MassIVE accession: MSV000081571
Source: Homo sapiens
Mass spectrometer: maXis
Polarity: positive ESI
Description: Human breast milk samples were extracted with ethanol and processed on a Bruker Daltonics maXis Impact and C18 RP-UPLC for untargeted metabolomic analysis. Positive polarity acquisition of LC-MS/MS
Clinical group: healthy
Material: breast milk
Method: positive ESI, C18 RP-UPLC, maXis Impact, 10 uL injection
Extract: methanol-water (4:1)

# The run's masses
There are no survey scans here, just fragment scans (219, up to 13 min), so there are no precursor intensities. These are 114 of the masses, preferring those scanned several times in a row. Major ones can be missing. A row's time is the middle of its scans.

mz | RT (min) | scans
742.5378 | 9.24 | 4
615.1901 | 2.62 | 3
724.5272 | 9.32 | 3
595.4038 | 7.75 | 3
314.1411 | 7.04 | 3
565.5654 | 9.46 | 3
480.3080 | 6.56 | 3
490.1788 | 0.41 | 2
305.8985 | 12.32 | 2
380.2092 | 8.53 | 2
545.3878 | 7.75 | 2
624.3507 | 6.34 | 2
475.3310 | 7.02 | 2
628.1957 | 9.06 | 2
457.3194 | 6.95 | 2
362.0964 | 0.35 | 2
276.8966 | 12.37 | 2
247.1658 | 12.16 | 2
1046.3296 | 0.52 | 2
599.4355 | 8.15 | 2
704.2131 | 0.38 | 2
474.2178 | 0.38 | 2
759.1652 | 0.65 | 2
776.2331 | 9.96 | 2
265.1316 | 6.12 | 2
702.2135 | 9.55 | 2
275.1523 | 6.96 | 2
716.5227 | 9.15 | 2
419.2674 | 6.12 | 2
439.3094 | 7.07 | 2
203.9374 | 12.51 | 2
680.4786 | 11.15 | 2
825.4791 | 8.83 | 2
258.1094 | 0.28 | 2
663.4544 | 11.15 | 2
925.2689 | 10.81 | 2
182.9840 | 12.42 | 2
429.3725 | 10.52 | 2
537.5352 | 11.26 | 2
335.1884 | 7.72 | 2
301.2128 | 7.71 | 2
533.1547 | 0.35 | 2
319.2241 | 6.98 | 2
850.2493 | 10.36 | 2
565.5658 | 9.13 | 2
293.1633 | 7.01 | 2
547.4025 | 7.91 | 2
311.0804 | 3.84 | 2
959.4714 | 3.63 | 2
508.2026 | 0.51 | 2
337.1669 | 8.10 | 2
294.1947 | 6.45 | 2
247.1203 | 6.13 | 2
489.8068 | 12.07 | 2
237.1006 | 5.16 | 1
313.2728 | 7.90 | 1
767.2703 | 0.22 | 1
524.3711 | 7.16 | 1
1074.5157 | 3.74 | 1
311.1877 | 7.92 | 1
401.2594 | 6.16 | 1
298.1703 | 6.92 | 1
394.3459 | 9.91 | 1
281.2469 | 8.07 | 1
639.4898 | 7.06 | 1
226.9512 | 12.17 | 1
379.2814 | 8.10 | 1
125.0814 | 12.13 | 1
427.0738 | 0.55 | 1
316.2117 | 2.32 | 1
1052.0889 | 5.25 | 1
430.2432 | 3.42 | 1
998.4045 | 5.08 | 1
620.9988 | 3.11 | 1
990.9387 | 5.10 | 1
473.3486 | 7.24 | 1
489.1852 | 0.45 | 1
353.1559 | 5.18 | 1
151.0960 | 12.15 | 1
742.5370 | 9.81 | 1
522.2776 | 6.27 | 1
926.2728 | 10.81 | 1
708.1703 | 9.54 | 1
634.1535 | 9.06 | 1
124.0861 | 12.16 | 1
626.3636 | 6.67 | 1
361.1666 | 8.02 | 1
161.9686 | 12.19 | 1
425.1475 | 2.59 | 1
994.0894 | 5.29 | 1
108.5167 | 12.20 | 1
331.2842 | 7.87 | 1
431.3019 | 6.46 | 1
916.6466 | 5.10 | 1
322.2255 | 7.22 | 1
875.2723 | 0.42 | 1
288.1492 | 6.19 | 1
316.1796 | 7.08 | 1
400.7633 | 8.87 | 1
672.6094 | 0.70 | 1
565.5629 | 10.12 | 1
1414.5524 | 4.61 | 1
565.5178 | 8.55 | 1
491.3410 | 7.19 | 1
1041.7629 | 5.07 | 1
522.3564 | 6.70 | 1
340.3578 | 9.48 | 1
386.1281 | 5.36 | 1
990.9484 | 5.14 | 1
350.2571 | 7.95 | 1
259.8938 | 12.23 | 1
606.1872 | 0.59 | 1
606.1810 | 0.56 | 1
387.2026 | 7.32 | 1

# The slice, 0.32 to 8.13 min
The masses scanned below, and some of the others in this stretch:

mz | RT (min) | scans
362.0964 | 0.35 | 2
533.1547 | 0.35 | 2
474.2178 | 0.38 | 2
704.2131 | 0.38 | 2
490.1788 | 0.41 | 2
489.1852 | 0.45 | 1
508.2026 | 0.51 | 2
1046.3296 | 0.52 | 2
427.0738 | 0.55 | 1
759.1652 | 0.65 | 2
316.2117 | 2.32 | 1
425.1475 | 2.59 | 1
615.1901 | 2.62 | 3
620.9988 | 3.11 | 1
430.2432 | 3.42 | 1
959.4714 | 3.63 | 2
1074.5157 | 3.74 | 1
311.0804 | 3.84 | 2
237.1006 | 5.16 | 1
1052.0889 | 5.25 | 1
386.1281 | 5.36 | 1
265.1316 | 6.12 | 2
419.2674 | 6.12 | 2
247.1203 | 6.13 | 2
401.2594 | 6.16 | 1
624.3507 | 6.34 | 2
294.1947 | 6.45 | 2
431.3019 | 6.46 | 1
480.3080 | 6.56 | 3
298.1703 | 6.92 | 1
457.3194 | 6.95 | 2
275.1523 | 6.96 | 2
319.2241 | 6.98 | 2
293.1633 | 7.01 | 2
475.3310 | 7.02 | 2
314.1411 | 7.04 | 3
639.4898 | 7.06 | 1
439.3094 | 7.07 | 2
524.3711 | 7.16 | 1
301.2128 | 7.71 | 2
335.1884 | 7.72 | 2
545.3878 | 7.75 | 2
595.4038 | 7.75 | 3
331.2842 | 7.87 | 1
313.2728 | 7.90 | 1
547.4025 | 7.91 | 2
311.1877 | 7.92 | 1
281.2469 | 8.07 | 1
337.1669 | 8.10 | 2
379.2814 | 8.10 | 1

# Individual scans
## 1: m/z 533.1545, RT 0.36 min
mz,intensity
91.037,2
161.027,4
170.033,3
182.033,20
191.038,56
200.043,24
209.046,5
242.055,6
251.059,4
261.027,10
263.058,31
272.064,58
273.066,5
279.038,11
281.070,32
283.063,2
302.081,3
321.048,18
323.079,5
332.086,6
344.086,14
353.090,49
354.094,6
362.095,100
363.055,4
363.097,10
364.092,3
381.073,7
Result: Neutral losses: C6H12O6 to 353.090. Tentative formulas, best first: C20H29N4O11S+ 0.09. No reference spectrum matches.

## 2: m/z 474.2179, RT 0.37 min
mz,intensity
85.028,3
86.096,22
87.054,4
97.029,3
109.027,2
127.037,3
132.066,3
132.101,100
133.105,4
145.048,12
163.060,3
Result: Tentative composition C18H36NO13+. This ion alone may not settle the call.

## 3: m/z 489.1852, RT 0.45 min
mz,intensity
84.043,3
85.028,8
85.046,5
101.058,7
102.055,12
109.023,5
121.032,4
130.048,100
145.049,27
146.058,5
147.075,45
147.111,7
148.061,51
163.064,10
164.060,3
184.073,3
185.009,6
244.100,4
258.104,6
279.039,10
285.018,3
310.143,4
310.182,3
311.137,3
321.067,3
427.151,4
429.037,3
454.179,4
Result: Low-mass fragments fit 102.055 C4H8NO2+, 85.028 C4H5O2+. Formula: undetermined. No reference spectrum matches.

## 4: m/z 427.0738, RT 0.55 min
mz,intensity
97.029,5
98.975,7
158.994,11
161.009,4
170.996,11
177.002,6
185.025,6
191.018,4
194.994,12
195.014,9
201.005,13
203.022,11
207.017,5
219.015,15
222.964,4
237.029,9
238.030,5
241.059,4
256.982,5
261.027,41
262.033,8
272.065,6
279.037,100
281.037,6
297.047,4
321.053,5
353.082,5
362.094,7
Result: Low-mass fragments fit 97.029 C5H5O2+. Tentative formulas, best first: C16H19N4O6S2+ 0.22. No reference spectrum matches.

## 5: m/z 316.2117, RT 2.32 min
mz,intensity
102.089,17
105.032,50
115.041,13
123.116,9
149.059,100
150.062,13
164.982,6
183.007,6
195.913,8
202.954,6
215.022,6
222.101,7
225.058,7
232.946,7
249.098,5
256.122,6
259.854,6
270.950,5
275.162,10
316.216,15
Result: Likely formula C16H29NO5 ([M+H]+, ion C16H30NO5+). A better scan would help confirm this.
Candidates for C16H29NO5 [M+H]+, with the chance of each: 0.17 COC(=O)CCC(=O)OCCN1C(C)(C)CC(O)CC1(C)C | 0.04 COC(=O)CCC(=O)OC1CC(C)(C)N(CCO)C(C)(C)C1 (in silico) | 0.79 none of these
Peak formulas, by exact mass: 115.041 C8H5N+• | 149.059 C9H9O2+ | 316.216 precursor

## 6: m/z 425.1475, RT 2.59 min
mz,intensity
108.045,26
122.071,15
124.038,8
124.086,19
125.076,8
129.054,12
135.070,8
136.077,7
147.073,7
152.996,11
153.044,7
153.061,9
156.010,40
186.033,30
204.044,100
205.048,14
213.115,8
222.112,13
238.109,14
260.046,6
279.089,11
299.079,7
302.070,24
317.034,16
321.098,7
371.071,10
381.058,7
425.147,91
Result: Tentative composition C18H25N4O6S+.
Candidates for C18H24N4O6S [M+H]+, with the chance of each: 0.15 Cc1cc(C)nc(NS(=O)(=O)c2ccc(NC3OC(C)C(O)C(O)C3O)cc2)n1 (in silico) | 0.85 none of these
Peak formulas, by exact mass: 108.045 C6H6NO+ | 122.071 C6H8N3+ | 124.086 C6H10N3+ | 129.054 C6H9O3+ | 152.996 C2H5N2O4S+ | 156.010 C4H4N4OS+• | 222.112 C12H16NO3+ | 238.109 C12H16NO4+ (C6H9N3O2S lost) | 279.089 C11H19O6S+ (C7H6N4 lost) | 299.079 C11H15N4O4S+ (C7H10O2 lost) | 302.070 C12H16NO6S+ (C6H9N3 lost) | 317.034 C15H11NO5S+• | 321.098 C17H13N4O3+ | 425.147 precursor

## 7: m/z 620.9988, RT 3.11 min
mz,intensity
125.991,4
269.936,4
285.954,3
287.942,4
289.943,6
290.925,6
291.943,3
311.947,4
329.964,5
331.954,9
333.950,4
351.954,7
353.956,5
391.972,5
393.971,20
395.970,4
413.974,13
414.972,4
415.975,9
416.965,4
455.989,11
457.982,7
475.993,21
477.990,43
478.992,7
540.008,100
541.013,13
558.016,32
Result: Likely inorganic or metal-containing ion.

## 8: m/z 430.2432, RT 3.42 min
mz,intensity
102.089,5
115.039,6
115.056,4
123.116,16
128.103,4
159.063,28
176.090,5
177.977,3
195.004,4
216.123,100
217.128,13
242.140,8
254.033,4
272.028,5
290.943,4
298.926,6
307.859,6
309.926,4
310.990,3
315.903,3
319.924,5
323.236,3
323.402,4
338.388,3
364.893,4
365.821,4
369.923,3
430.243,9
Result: Tentative composition C21H36NO8+. A better scan would help confirm this.
Peak formulas, by exact mass: 115.039 C5H7O3+ | 123.116 C9H15+ | 216.123 C10H18NO4+ | 242.140 C12H20NO4+ (C9H16O4 lost) | 430.243 precursor

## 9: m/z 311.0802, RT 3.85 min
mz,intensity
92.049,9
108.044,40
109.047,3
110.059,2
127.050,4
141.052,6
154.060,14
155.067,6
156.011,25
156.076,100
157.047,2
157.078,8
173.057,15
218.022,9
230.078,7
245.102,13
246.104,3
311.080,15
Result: Tentatively Sulfadimethoxine, COc1cc(NS(=O)(=O)c2ccc(N)cc2)nc(OC)n1 (C12H14N4O4S, [M+H]+). A better scan would help confirm this.
Candidates for C12H14N4O4S [M+H]+, with the chance of each: 0.54 Sulfadimethoxine, COc1cc(NS(=O)(=O)c2ccc(N)cc2)nc(OC)n1 | 0.11 Sulfadoxine, COc1ncnc(NS(=O)(=O)c2ccc(N)cc2)c1OC | 0.04 sulphamoprine, COc1cc(OC)nc(NS(=O)(=O)c2ccc(N)cc2)n1 | 0.31 none of these
Peak formulas, by exact mass: 92.049 C6H6N+ | 108.044 C6H6NO+ | 156.011 C6H6NO2S+ (C6H9N3O2 lost) | 156.076 C6H10N3O2+ (C6H5NO2S lost) | 218.022 C6H8N3O4S+ (C6H7N lost) | 245.102 C12H13N4O2+ (H2O2S lost) | 311.080 precursor

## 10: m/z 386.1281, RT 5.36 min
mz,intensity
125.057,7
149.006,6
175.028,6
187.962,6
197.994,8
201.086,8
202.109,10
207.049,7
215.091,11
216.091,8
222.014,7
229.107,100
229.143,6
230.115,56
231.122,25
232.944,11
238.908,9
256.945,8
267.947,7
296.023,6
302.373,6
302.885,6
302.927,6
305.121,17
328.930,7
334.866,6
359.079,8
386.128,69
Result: The ion is C18H20N5O3S+. A better scan would help confirm this.

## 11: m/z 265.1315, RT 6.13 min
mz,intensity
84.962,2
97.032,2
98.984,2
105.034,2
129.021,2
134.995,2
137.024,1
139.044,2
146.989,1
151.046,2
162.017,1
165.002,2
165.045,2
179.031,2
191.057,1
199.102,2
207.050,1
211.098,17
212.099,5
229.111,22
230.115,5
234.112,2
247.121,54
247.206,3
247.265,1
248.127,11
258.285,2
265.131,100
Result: Neutral losses: H2O to 247.121, 2 H2O to 229.111. Tentative formulas, best first: C10H22N2O4P+ 0.74. The first would be C10H21N2O4P as [M+H]+. Under C10H22N2O4P+: fragment formulas: 247.121 C10H20N2O3P+, 98.984 H4O4P+. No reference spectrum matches.

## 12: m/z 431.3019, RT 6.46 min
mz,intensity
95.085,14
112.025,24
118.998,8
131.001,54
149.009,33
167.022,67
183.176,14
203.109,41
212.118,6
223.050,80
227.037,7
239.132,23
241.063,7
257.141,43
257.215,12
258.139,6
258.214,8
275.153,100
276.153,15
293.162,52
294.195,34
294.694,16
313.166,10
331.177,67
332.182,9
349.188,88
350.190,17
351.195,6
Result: Low-mass fragments fit 95.085 C7H11+. Formula: undetermined. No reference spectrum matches.

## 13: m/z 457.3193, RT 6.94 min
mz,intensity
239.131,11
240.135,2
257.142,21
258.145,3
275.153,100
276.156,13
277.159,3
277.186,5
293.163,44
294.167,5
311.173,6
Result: Tentative formulas, best first: C24H46N2O4P+ 0.58. The first would be C24H45N2O4P as [M+H]+. Under C24H46N2O4P+: assigned product ions: 293.163 C12H26N2O4P+, 275.153 C12H24N2O3P+. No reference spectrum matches.

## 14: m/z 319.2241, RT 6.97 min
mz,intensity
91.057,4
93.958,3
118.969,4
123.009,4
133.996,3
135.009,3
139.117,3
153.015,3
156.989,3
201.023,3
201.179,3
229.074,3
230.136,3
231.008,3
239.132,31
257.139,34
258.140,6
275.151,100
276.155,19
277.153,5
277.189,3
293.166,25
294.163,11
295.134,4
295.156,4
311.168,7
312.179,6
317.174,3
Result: Tentative composition C18H32NaO3+. This ion alone may not settle the call. Much of the strong signal is not assigned to this ion.

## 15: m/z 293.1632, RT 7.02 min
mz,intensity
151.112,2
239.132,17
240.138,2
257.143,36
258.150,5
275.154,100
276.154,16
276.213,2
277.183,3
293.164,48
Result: Neutral losses: 2 H2O to 257.143, 3 H2O to 239.132. Formula: undetermined. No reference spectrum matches.

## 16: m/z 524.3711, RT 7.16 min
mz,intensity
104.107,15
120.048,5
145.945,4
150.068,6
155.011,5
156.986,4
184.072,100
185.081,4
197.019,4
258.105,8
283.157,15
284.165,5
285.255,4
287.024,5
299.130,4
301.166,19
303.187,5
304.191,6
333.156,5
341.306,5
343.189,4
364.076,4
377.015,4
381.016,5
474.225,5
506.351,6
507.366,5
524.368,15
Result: The ion is C26H55NO7P+.

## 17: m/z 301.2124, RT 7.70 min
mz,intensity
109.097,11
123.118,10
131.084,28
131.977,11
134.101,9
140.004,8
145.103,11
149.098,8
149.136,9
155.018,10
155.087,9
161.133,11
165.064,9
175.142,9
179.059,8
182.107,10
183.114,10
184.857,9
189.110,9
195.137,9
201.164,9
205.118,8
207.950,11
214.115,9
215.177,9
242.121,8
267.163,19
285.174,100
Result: Tentative composition C18H30NaO2+. A better scan would help confirm this. Much of the strong signal is not assigned to this ion.

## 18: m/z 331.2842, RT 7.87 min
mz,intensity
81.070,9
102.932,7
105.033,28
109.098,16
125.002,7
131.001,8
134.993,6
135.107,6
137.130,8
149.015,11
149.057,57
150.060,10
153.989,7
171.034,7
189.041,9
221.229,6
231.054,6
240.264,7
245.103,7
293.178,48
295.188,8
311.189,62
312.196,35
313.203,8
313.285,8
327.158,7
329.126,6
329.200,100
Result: The ion is C19H39O4+. A better scan would help confirm this. Much of the strong signal is not assigned to this ion.

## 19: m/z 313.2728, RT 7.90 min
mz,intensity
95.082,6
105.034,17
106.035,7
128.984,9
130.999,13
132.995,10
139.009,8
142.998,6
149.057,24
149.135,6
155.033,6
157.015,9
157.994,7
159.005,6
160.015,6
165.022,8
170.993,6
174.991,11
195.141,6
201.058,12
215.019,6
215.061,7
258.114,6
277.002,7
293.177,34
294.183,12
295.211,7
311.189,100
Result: Tentative composition C19H37O3+. This ion alone may not settle the call. Much of the strong signal is not assigned to this ion.

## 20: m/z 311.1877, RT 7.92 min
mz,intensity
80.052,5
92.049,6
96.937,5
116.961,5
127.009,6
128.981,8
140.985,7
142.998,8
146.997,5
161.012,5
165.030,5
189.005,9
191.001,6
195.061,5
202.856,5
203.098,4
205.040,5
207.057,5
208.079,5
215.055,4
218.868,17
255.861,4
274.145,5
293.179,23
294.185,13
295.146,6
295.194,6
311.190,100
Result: Low-mass fragments fit 142.998 C5H3O5+, 92.049 C6H6N+. Formula: undetermined. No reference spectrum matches.

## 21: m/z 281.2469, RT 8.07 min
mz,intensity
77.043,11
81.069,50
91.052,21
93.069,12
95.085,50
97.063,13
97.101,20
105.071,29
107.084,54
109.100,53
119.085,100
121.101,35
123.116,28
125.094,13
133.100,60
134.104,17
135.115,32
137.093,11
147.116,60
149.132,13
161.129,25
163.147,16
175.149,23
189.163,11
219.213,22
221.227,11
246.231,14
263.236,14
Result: The ion is C18H33O2+. A better scan would help confirm this.

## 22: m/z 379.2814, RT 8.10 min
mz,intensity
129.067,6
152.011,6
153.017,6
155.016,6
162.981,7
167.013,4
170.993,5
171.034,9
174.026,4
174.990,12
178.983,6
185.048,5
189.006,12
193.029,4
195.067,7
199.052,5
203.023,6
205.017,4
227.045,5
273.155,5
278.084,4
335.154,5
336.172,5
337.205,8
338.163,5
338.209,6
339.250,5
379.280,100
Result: Tentative composition C21H40NaO4+. This ion alone may not settle the call.

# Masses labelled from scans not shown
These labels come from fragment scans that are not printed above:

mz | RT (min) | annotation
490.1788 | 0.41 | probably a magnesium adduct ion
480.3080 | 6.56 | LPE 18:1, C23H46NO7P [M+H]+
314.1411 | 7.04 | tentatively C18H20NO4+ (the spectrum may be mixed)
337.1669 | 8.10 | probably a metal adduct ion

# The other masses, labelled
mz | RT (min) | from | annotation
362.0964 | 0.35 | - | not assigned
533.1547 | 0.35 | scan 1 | not assigned
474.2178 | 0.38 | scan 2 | tentatively C18H36NO13+
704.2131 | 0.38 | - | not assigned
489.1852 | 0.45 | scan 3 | not assigned
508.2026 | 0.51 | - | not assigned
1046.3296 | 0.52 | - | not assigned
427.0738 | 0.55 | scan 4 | not assigned
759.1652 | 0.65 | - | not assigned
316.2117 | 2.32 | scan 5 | probably C16H29NO5 [M+H]+
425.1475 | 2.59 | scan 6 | tentatively C18H25N4O6S+
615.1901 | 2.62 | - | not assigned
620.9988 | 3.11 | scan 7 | probably an inorganic or metal-containing ion
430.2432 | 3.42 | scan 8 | tentatively C21H36NO8+
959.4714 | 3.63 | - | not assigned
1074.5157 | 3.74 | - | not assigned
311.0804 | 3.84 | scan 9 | tentatively Sulfadimethoxine, C12H14N4O4S [M+H]+, often an added standard
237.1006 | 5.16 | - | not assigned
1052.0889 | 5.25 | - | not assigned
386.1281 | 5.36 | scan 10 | probably C18H20N5O3S+
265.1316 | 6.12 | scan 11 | not assigned
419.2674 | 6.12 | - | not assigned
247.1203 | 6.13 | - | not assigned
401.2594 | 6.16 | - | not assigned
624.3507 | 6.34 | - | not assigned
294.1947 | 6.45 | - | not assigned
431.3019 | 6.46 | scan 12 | not assigned
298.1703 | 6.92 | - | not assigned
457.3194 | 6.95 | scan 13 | not assigned
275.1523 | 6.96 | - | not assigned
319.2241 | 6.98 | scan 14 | tentatively C18H32NaO3+ (the spectrum may be mixed)
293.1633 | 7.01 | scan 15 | not assigned
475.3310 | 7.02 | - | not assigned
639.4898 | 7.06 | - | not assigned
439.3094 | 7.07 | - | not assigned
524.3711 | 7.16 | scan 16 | probably C26H55NO7P+
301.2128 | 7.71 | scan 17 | tentatively C18H30NaO2+ (the spectrum may be mixed)
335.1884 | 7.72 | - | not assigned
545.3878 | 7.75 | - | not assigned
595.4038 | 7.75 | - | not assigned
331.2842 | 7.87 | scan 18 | probably C19H39O4+ (the spectrum may be mixed)
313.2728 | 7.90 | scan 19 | tentatively C19H37O3+ (the spectrum may be mixed)
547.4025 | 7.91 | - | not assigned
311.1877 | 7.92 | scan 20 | not assigned
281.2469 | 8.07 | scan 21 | probably C18H33O2+
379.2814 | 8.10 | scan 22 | tentatively C21H40NaO4+